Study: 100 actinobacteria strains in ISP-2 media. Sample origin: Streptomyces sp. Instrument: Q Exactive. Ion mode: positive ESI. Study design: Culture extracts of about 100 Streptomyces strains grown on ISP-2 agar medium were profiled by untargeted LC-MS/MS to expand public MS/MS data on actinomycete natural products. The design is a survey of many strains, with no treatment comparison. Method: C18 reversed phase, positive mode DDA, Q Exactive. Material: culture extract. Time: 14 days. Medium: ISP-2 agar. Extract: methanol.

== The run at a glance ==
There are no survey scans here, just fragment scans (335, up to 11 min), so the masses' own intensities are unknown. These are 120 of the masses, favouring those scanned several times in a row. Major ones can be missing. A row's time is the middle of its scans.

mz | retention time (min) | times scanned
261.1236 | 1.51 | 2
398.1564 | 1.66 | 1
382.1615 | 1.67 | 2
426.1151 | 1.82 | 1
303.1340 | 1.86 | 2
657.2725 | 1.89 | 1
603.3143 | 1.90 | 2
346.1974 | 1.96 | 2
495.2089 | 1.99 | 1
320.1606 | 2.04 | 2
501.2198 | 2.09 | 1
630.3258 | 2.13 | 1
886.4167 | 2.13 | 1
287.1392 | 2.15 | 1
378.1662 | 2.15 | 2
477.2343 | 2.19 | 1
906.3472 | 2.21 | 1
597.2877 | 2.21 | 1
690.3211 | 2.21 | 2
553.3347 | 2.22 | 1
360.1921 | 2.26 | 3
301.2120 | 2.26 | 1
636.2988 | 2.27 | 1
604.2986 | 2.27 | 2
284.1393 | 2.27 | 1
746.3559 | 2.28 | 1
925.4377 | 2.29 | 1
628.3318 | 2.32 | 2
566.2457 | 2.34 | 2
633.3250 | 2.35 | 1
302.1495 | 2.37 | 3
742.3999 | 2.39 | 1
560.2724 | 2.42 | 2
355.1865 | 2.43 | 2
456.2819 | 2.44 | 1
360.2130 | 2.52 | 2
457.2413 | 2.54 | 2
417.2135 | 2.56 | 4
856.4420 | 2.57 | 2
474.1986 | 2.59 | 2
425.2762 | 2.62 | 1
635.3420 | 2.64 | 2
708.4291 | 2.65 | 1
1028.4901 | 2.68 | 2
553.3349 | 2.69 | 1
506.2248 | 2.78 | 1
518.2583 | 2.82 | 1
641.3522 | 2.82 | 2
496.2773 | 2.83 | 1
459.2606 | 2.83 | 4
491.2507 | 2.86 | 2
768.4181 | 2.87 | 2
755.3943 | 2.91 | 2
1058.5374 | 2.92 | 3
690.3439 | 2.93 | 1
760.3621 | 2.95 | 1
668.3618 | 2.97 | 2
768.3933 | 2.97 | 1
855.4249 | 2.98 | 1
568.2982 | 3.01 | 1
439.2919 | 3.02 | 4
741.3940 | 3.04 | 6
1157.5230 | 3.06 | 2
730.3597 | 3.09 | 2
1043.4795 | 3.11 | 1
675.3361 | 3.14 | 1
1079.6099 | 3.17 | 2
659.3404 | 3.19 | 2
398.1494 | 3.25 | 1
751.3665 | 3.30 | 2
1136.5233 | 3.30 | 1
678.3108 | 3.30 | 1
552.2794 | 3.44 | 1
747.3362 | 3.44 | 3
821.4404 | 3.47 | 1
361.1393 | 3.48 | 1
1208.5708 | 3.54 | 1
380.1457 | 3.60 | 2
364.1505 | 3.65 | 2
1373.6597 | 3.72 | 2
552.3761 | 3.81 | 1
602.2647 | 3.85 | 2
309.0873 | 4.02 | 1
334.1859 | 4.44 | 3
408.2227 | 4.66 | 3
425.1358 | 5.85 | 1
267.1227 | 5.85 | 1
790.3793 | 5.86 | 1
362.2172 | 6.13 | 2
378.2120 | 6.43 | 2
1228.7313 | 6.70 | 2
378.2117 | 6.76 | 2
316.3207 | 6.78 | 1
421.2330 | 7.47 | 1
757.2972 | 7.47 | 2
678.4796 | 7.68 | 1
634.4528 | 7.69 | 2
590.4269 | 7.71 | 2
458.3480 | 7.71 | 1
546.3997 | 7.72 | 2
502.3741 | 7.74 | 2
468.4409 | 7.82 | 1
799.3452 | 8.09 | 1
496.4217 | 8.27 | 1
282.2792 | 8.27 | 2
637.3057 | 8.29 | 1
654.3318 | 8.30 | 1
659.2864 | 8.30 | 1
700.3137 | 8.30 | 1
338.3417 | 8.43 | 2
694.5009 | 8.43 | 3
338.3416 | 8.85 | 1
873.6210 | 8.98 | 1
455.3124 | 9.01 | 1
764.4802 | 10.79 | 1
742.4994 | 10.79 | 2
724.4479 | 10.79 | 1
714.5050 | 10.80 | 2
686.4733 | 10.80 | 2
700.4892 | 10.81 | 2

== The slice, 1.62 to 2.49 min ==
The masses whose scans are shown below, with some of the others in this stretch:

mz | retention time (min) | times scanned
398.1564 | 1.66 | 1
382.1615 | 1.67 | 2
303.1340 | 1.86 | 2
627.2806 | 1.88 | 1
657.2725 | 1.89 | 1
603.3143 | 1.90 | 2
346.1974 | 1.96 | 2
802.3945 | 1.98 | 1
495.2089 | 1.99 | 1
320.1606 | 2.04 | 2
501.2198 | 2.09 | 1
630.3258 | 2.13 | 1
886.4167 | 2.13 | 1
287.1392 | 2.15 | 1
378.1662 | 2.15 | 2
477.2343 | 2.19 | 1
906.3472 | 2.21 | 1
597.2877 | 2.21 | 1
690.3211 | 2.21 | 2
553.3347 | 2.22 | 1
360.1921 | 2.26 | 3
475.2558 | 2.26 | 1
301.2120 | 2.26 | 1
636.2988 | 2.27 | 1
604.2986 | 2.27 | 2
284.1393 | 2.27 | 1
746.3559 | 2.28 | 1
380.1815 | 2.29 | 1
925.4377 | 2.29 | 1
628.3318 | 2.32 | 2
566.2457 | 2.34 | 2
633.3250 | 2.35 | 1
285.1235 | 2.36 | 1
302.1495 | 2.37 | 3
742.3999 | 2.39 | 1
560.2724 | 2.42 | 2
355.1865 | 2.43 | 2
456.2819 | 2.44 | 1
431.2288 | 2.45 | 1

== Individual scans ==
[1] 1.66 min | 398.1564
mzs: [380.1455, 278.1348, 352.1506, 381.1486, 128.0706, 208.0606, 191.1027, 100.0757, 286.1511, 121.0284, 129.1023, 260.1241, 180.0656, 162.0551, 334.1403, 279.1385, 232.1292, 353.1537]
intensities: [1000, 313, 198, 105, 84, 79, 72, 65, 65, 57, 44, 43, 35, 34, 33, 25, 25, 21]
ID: Likely formula C17H23N3O8 ([M+H]+, ion C17H24N3O8+).
Assigned peaks:
- 100.0757 = C5H10NO+
- 121.0284 = C7H5O2+
- 128.0706 = C6H10NO2+
- 129.1023 = C6H13N2O+
- 191.1027 = C7H15N2O4+
- 208.0606 = C10H10NO4+
- 260.1241 = C10H18N3O5+
- 278.1348 = C10H20N3O6+
- 352.1506 = C16H22N3O6+ (CH2O2 lost)
- 380.1455 = C17H22N3O7+ (H2O lost)

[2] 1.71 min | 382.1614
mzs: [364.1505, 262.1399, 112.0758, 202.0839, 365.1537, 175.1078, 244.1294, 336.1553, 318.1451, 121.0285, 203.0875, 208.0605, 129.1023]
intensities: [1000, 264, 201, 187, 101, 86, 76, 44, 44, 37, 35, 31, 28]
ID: Likely formula C17H23N3O7 ([M+H]+, ion C17H24N3O7+).
Assigned peaks:
- 112.0758 = C6H10NO+
- 175.1078 = C7H15N2O3+
- 244.1294 = C10H18N3O4+
- 262.1399 = C10H20N3O5+
- 318.1451 = C16H20N3O4+ (CH2O2 + H2O lost)
- 336.1553 = C16H22N3O5+ (CH2O2 lost)
- 364.1505 = C17H22N3O6+ (H2O lost)

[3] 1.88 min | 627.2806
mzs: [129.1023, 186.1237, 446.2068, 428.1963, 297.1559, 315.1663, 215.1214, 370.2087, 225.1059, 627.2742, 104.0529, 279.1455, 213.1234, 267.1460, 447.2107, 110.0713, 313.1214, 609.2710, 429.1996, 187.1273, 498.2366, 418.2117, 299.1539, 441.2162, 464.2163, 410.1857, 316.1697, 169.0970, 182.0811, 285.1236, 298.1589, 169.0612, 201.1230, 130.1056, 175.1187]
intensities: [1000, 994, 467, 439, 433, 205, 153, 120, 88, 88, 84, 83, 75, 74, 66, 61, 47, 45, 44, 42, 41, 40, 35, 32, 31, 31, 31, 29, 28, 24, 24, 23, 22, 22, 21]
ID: Tentative composition C27H43N6O9S+.
Assigned peaks:
- 104.0529 = C4H10NS+
- 110.0713 = C5H8N3+
- 129.1023 = C6H13N2O+
- 186.1237 = C8H16N3O2+
- 213.1234 = C10H17N2O3+
- 215.1214 = C10H19N2OS+
- 225.1059 = C11H17N2OS+
- 267.1460 = C12H19N4O3+
- 279.1455 = C13H19N4O3+
- 498.2366 = C22H36N5O6S+
- 609.2710 = C27H41N6O8S+ (H2O lost)
- 627.2742 = C27H43N6O9S+ precursor

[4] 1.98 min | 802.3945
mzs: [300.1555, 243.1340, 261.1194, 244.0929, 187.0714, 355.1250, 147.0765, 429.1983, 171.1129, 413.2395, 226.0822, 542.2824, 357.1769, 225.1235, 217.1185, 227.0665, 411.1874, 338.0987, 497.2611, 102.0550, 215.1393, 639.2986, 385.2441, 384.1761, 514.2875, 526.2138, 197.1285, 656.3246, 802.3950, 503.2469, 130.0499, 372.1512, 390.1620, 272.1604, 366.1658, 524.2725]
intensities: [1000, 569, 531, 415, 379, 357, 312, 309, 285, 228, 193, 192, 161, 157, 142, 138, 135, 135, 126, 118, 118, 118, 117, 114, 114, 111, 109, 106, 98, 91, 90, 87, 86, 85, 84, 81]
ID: By mass alone: 147.0765 C5H11N2O3+, 130.0499 C5H8NO3+, 102.0550 C4H8NO2+.

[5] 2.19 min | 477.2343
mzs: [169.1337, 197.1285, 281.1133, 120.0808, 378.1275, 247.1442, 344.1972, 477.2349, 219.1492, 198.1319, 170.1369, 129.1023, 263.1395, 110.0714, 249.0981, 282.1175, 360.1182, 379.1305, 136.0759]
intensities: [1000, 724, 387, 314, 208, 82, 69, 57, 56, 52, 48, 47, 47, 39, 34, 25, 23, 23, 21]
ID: Likely formula C23H32N4O7 ([M+H]+, ion C23H33N4O7+).
Ranked candidates for C23H32N4O7 [M+H]+:
- 17% CC(C)C(NC(=O)C1CCCN1)C(=O)NC(Cc1ccccc1)C(=O)NC(CC(=O)O)C(=O)O (in silico)
- 83% not listed
Assigned peaks:
- 120.0808 = C8H10N+
- 129.1023 = C6H13N2O+
- 169.1337 = C9H17N2O+
- 197.1285 = C10H17N2O2+
- 219.1492 = C13H19N2O+
- 247.1442 = C14H19N2O2+
- 263.1395 = C14H19N2O3+
- 281.1133 = C13H17N2O5+
- 344.1972 = C19H26N3O3+
- 378.1275 = C17H20N3O7+ (C6H13N lost)
- 477.2349 = C23H33N4O7+ precursor

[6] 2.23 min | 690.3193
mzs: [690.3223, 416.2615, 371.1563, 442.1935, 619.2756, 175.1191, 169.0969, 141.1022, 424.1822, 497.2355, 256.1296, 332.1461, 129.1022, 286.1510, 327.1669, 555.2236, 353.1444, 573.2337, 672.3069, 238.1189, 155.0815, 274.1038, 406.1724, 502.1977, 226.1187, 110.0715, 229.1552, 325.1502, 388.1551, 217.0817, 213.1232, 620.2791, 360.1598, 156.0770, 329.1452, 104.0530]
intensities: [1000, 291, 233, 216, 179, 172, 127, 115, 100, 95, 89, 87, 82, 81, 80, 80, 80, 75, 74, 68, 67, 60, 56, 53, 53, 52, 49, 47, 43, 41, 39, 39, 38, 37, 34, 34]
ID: C36H42F2N7O5+ fits the precursor's mass; [M+H]+ of C36H41F2N7O5. Structure not assigned.
Assigned peaks:
- 129.1022 = C6H13N2O+
- 141.1022 = C7H13N2O+
- 155.0815 = C7H11N2O2+
- 169.0969 = C8H13N2O2+
- 175.1191 = C6H15N4O2+
- 213.1232 = C10H17N2O3+
- 229.1552 = C11H21N2O3+
- 619.2756 = C34H37F2N4O5+ (C2H5N3 lost)
- 672.3069 = C36H40F2N7O4+ (H2O lost)
- 690.3223 = C36H42F2N7O5+ precursor

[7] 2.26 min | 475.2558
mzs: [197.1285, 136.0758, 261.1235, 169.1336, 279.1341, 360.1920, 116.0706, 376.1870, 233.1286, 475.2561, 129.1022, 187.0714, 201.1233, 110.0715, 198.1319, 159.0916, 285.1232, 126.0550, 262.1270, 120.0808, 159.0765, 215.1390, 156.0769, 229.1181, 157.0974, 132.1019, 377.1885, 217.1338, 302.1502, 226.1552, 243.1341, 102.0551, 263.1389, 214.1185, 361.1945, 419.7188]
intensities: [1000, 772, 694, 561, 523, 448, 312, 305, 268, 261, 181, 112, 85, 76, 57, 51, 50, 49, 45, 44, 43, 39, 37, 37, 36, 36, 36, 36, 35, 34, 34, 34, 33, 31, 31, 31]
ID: Likely formula C24H34N4O6 ([M+H]+, ion C24H35N4O6+).
Ranked candidates for C24H34N4O6 [M+H]+:
- 23% CC(C)C(N)C(=O)N1CCCC1C(=O)NC(Cc1ccc(O)cc1)C(=O)N1CCCC1C(=O)O (in silico)
- 77% not listed
Assigned peaks:
- 110.0715 = C5H8N3+
- 116.0706 = C5H10NO2+
- 120.0808 = C8H10N+
- 126.0550 = C6H8NO2+
- 129.1022 = C6H13N2O+
- 136.0758 = C8H10NO+
- 159.0765 = C6H11N2O3+
- 159.0916 = C10H11N2+
- 169.1336 = C9H17N2O+
- 187.0714 = C7H11N2O4+
- 197.1285 = C10H17N2O2+
- 201.1233 = C9H17N2O3+
- 233.1286 = C13H17N2O2+
- 261.1235 = C14H17N2O3+
- 279.1341 = C14H19N2O4+
- 285.1232 = C16H17N2O3+
- 360.1920 = C19H26N3O4+
- 376.1870 = C19H26N3O5+ (C5H9NO lost)
- 475.2561 = C24H35N4O6+ precursor

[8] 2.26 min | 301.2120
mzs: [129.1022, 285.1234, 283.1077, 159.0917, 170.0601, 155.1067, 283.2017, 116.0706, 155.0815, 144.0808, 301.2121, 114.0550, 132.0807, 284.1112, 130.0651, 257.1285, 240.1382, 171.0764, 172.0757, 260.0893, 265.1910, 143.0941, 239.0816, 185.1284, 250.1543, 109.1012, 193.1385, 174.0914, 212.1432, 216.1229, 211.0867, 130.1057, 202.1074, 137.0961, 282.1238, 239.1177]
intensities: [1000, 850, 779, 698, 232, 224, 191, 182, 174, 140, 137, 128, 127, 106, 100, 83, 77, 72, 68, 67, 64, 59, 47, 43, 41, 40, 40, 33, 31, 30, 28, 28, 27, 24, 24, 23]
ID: Tentative composition C15H29N2O4+. Likely class: Carboxylic acids and derivatives.
Assigned peaks:
- 109.1012 = C8H13+
- 114.0550 = C5H8NO2+
- 116.0706 = C5H10NO2+
- 129.1022 = C6H13N2O+
- 130.0651 = C9H8N+
- 132.0807 = C9H10N+
- 144.0808 = C10H10N+
- 155.0815 = C7H11N2O2+
- 155.1067 = C9H15O2+
- 159.0917 = C10H11N2+
- 171.0764 = C7H11N2O3+
- 185.1284 = C9H17N2O2+
- 265.1910 = C15H25N2O2+ (2 H2O lost)
- 283.2017 = C15H27N2O3+ (H2O lost)
- 301.2121 = C15H29N2O4+ precursor

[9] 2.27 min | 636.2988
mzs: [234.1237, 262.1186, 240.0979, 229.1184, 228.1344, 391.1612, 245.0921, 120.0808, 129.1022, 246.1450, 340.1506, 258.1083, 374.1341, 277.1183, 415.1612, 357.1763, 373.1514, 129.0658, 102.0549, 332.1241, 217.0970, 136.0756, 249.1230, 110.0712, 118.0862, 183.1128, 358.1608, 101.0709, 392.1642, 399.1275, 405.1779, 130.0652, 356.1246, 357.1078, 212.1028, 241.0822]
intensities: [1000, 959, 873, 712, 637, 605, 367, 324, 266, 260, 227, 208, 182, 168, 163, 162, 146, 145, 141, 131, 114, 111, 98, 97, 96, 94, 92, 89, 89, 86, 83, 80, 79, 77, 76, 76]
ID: Likely formula C28H41N7O10 ([M+H]+, ion C28H42N7O10+).
Assigned peaks:
- 101.0709 = C4H9N2O+
- 102.0549 = C4H8NO2+
- 110.0712 = C5H8N3+
- 118.0862 = C5H12NO2+
- 120.0808 = C8H10N+
- 129.0658 = C5H9N2O2+
- 129.1022 = C6H13N2O+
- 130.0652 = C9H8N+
- 136.0756 = C8H10NO+
- 183.1128 = C9H15N2O2+
- 212.1028 = C9H14N3O3+
- 217.0970 = C12H13N2O2+
- 228.1344 = C10H18N3O3+
- 234.1237 = C12H16N3O2+
- 245.0921 = C13H13N2O3+
- 249.1230 = C13H17N2O3+
- 258.1083 = C10H16N3O5+
- 262.1186 = C13H16N3O3+
- 356.1246 = C18H18N3O5+
- 357.1078 = C18H17N2O6+
- 374.1341 = C18H20N3O6+
- 405.1779 = C19H25N4O6+

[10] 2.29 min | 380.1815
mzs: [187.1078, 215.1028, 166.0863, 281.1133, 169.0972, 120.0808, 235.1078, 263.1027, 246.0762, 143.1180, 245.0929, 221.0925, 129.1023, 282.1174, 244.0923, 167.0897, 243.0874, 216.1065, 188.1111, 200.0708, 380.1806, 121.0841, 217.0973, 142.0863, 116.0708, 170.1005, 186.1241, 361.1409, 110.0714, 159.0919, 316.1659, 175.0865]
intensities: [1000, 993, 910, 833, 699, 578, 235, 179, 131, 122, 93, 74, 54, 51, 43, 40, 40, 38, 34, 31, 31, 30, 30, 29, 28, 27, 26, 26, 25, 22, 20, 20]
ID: Likely formula C18H25N3O6 ([M+H]+, ion C18H26N3O6+).
Ranked candidates for C18H25N3O6 [M+H]+:
- 43% Val-Asp-Phe, CC(C)C(N)C(=O)NC(CC(=O)O)C(=O)NC(Cc1ccccc1)C(=O)O
- 57% not listed
Assigned peaks:
- 120.0808 = C8H10N+
- 129.1023 = C6H13N2O+
- 143.1180 = C7H15N2O+
- 166.0863 = C9H12NO2+
- 169.0972 = C8H13N2O2+
- 187.1078 = C8H15N2O3+
- 215.1028 = C9H15N2O4+
- 221.0925 = C11H13N2O3+
- 235.1078 = C12H15N2O3+
- 244.0923 = C9H14N3O5+
- 245.0929 = C13H13N2O3+
- 246.0762 = C13H12NO4+
- 263.1027 = C13H15N2O4+
- 281.1133 = C13H17N2O5+ (C5H9NO lost)
- 380.1806 = C18H26N3O6+ precursor

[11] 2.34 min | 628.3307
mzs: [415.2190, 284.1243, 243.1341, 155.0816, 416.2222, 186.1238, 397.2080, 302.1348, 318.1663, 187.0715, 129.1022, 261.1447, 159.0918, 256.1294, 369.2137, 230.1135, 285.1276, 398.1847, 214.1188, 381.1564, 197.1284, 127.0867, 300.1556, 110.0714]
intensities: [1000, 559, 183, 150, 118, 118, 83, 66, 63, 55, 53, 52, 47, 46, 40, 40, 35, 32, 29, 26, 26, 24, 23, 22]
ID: Likely formula C27H45N7O10 ([M+H]+, ion C27H46N7O10+).
Ranked candidates for C27H45N7O10 [M+H]+:
- 8% CCC(C)C(NC(=O)C(CCC(=O)O)NC(=O)CNC(=O)C1CCCN1C(=O)C(NC(=O)C(N)CC(N)=O)C(C)C)C(=O)O (in silico)
- 3% CC(C)CC(NC(=O)C(CCC(=O)O)NC(=O)CNC(=O)C1CCCN1C(=O)C(NC(=O)C(N)CC(N)=O)C(C)C)C(=O)O (in silico)
- 89% not listed
Assigned peaks:
- 129.1022 = C6H13N2O+
- 155.0816 = C7H11N2O2+
- 159.0918 = C10H11N2+
- 186.1238 = C8H16N3O2+
- 187.0715 = C7H11N2O4+
- 415.2190 = C18H31N4O7+

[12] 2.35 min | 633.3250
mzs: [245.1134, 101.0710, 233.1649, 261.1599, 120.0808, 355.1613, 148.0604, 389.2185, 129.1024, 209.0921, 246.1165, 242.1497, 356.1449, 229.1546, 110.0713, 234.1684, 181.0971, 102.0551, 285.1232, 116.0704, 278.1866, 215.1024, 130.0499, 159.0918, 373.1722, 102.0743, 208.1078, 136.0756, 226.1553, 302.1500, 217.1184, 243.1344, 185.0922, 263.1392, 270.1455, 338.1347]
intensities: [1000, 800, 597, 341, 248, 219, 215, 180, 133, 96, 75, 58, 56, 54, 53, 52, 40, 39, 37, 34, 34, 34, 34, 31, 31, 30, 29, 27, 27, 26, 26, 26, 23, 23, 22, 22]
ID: Likely formula C30H44N6O9 ([M+H]+, ion C30H45N6O9+).
Ranked candidates for C30H44N6O9 [M+H]+:
- 10% CC(C)CC(NC(=O)C(N)Cc1ccccc1)C(=O)NC(CCC(N)=O)C(=O)N1CCCC1C(=O)NC(CCC(=O)O)C(=O)O (in silico)
- 3% CCC(C)C(NC(=O)C(N)Cc1ccccc1)C(=O)NC(CCC(N)=O)C(=O)N1CCCC1C(=O)NC(CCC(=O)O)C(=O)O (in silico)
- 87% not listed
Assigned peaks:
- 101.0710 = C4H9N2O+
- 110.0713 = C5H8N3+
- 120.0808 = C8H10N+
- 129.1024 = C6H13N2O+
- 148.0604 = C5H10NO4+
- 181.0971 = C9H13N2O2+
- 209.0921 = C10H13N2O3+
- 229.1546 = C11H21N2O3+
- 233.1649 = C14H21N2O+
- 242.1497 = C11H20N3O3+
- 261.1599 = C15H21N2O2+
- 355.1613 = C15H23N4O6+
- 356.1449 = C15H22N3O7+

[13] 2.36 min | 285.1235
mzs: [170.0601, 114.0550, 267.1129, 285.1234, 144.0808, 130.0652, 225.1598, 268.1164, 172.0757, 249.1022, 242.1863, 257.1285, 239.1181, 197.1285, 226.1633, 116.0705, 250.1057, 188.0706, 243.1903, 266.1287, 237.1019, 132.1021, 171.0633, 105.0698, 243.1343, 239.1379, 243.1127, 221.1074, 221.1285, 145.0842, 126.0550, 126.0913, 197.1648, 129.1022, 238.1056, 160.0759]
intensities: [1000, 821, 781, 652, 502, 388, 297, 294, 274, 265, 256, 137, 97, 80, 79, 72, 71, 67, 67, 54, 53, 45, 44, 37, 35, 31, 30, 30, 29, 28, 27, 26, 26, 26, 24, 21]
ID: The ion is C16H17N2O3+.
Assigned peaks:
- 114.0550 = C5H8NO2+
- 116.0705 = C5H10NO2+
- 130.0652 = C9H8N+
- 144.0808 = C10H10N+
- 170.0601 = C11H8NO+
- 172.0757 = C11H10NO+
- 188.0706 = C11H10NO2+ (C5H7NO lost)
- 237.1019 = C15H13N2O+ (CH4O2 lost)
- 239.1181 = C15H15N2O+ (CH2O2 lost)
- 249.1022 = C16H13N2O+ (2 H2O lost)
- 257.1285 = C15H17N2O2+ (CO lost)
- 267.1129 = C16H15N2O2+ (H2O lost)
- 285.1234 = C16H17N2O3+ precursor

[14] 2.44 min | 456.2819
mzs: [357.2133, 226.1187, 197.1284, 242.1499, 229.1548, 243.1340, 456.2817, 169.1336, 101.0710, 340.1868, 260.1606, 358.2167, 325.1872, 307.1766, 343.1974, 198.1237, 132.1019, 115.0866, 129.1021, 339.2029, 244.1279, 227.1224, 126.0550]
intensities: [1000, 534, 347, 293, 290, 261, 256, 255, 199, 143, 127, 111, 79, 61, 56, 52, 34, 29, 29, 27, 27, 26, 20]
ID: Likely formula C21H37N5O6 ([M+H]+, ion C21H38N5O6+).
Ranked candidates for C21H37N5O6 [M+H]+:
- 15% CC(C)CC(NC(=O)C(CCC(N)=O)NC(=O)C1CCCN1C(=O)C(N)C(C)C)C(=O)O (in silico)
- 5% CCC(C)C(NC(=O)C(CCC(N)=O)NC(=O)C1CCCN1C(=O)C(N)C(C)C)C(=O)O (in silico)
- 80% not listed
Assigned peaks:
- 101.0710 = C4H9N2O+
- 169.1336 = C9H17N2O+
- 197.1284 = C10H17N2O2+
- 198.1237 = C9H16N3O2+
- 226.1187 = C10H16N3O3+
- 229.1548 = C11H21N2O3+
- 242.1499 = C11H20N3O3+
- 243.1340 = C11H19N2O4+
- 260.1606 = C11H22N3O4+
- 307.1766 = C15H23N4O3+
- 325.1872 = C15H25N4O4+
- 340.1868 = C16H26N3O5+
- 343.1974 = C15H27N4O5+
- 357.2133 = C16H29N4O5+ (C5H9NO lost)
- 456.2817 = C21H38N5O6+ precursor

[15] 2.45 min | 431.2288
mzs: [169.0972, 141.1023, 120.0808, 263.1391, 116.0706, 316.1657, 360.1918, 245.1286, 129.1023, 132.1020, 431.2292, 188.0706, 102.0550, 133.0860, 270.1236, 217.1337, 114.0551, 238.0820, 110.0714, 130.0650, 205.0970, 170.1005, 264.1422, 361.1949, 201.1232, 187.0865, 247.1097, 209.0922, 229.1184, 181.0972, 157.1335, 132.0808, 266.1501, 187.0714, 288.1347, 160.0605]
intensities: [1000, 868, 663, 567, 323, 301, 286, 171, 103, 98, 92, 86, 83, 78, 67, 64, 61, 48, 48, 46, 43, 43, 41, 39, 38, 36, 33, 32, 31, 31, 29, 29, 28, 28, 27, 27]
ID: Likely formula C22H30N4O5 ([M+H]+, ion C22H31N4O5+).
Ranked candidates for C22H30N4O5 [M+H]+:
- 22% CC(N)C(=O)N1CCCC1C(=O)NC(Cc1ccccc1)C(=O)N1CCCC1C(=O)O (in silico)
- 78% not listed
Assigned peaks:
- 102.0550 = C4H8NO2+
- 110.0714 = C5H8N3+
- 114.0551 = C5H8NO2+
- 116.0706 = C5H10NO2+
- 120.0808 = C8H10N+
- 129.1023 = C6H13N2O+
- 130.0650 = C9H8N+
- 132.1020 = C6H14NO2+
- 141.1023 = C7H13N2O+
- 169.0972 = C8H13N2O2+
- 188.0706 = C11H10NO2+
- 205.0970 = C11H13N2O2+
- 217.1337 = C13H17N2O+
- 238.0820 = C10H12N3O4+
- 245.1286 = C14H17N2O2+
- 263.1391 = C14H19N2O3+
- 270.1236 = C15H16N3O2+
- 316.1657 = C17H22N3O3+
- 360.1918 = C19H26N3O4+ (C3H5NO lost)
- 431.2292 = C22H31N4O5+ precursor

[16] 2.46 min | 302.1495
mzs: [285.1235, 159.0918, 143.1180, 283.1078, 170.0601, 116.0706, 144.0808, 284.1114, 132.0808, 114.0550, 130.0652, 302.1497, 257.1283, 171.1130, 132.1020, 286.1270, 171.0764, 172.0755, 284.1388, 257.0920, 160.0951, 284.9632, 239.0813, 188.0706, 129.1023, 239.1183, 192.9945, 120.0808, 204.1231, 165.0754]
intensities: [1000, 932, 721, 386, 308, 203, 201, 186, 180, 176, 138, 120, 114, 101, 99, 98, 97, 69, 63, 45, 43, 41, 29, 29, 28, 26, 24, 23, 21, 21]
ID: The ion is C16H20N3O3+. Likely class: Carboxylic acids and derivatives. Possibly formed in the source.
Assigned peaks:
- 114.0550 = C5H8NO2+
- 116.0706 = C5H10NO2+
- 130.0652 = C9H8N+
- 132.0808 = C9H10N+
- 132.1020 = C6H14NO2+
- 143.1180 = C7H15N2O+
- 144.0808 = C10H10N+
- 159.0918 = C10H11N2+
- 170.0601 = C11H8NO+
- 171.0764 = C7H11N2O3+
- 171.1130 = C8H15N2O2+
- 172.0755 = C11H10NO+
- 257.0920 = C14H13N2O3+ (C2H7N lost)
- 257.1283 = C15H17N2O2+ (CH3NO lost)
- 284.1388 = C16H18N3O2+ (H2O lost)
- 285.1235 = C16H17N2O3+ (NH3 lost)
- 302.1497 = C16H20N3O3+ precursor

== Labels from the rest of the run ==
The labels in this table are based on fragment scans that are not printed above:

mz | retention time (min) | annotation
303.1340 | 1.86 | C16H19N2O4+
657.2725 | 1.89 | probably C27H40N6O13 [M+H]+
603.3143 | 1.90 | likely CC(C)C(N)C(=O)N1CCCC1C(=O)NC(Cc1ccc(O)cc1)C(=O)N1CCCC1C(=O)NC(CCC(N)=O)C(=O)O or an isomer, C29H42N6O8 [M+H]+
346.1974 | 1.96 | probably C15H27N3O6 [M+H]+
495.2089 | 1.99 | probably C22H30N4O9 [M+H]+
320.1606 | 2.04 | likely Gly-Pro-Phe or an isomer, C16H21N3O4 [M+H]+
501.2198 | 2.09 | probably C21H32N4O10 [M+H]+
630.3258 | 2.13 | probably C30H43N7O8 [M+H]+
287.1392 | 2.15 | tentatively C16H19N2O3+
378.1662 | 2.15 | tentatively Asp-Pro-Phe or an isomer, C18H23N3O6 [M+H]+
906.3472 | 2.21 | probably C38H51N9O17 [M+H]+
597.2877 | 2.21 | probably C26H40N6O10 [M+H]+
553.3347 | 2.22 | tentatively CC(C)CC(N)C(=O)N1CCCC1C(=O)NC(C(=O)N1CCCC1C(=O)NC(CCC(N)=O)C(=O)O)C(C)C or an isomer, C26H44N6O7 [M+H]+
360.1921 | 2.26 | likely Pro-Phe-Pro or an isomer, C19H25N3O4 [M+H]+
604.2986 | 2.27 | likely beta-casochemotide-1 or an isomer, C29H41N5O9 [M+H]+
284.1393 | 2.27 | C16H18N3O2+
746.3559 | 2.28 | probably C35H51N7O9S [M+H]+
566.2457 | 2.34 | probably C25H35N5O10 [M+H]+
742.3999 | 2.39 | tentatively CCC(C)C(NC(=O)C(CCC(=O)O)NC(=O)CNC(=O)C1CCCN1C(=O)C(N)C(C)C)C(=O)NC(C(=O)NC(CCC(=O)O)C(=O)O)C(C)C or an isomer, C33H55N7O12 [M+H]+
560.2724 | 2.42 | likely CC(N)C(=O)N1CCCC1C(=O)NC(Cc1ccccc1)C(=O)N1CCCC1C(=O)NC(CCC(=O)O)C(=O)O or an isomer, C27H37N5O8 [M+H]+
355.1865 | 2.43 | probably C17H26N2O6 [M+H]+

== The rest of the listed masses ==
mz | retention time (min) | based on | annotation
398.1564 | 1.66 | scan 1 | probably C17H23N3O8 [M+H]+
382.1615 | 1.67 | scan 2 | probably C17H23N3O7 [M+H]+
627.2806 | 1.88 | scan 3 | tentatively C27H43N6O9S+
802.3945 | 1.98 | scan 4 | unassigned
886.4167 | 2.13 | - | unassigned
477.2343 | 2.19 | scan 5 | probably C23H32N4O7 [M+H]+
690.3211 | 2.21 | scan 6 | probably C36H41F2N7O5 [M+H]+
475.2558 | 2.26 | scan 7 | probably C24H34N4O6 [M+H]+
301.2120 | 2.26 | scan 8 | tentatively C15H29N2O4+
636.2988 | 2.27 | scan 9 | probably C28H41N7O10 [M+H]+
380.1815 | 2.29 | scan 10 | probably C18H25N3O6 [M+H]+
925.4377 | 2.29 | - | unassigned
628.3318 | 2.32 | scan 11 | probably C27H45N7O10 [M+H]+
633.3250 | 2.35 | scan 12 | probably C30H44N6O9 [M+H]+
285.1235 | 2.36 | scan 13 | C16H17N2O3+
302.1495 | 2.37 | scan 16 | C16H20N3O3+
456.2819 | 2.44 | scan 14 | probably C21H37N5O6 [M+H]+
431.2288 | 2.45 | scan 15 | probably C22H30N4O5 [M+H]+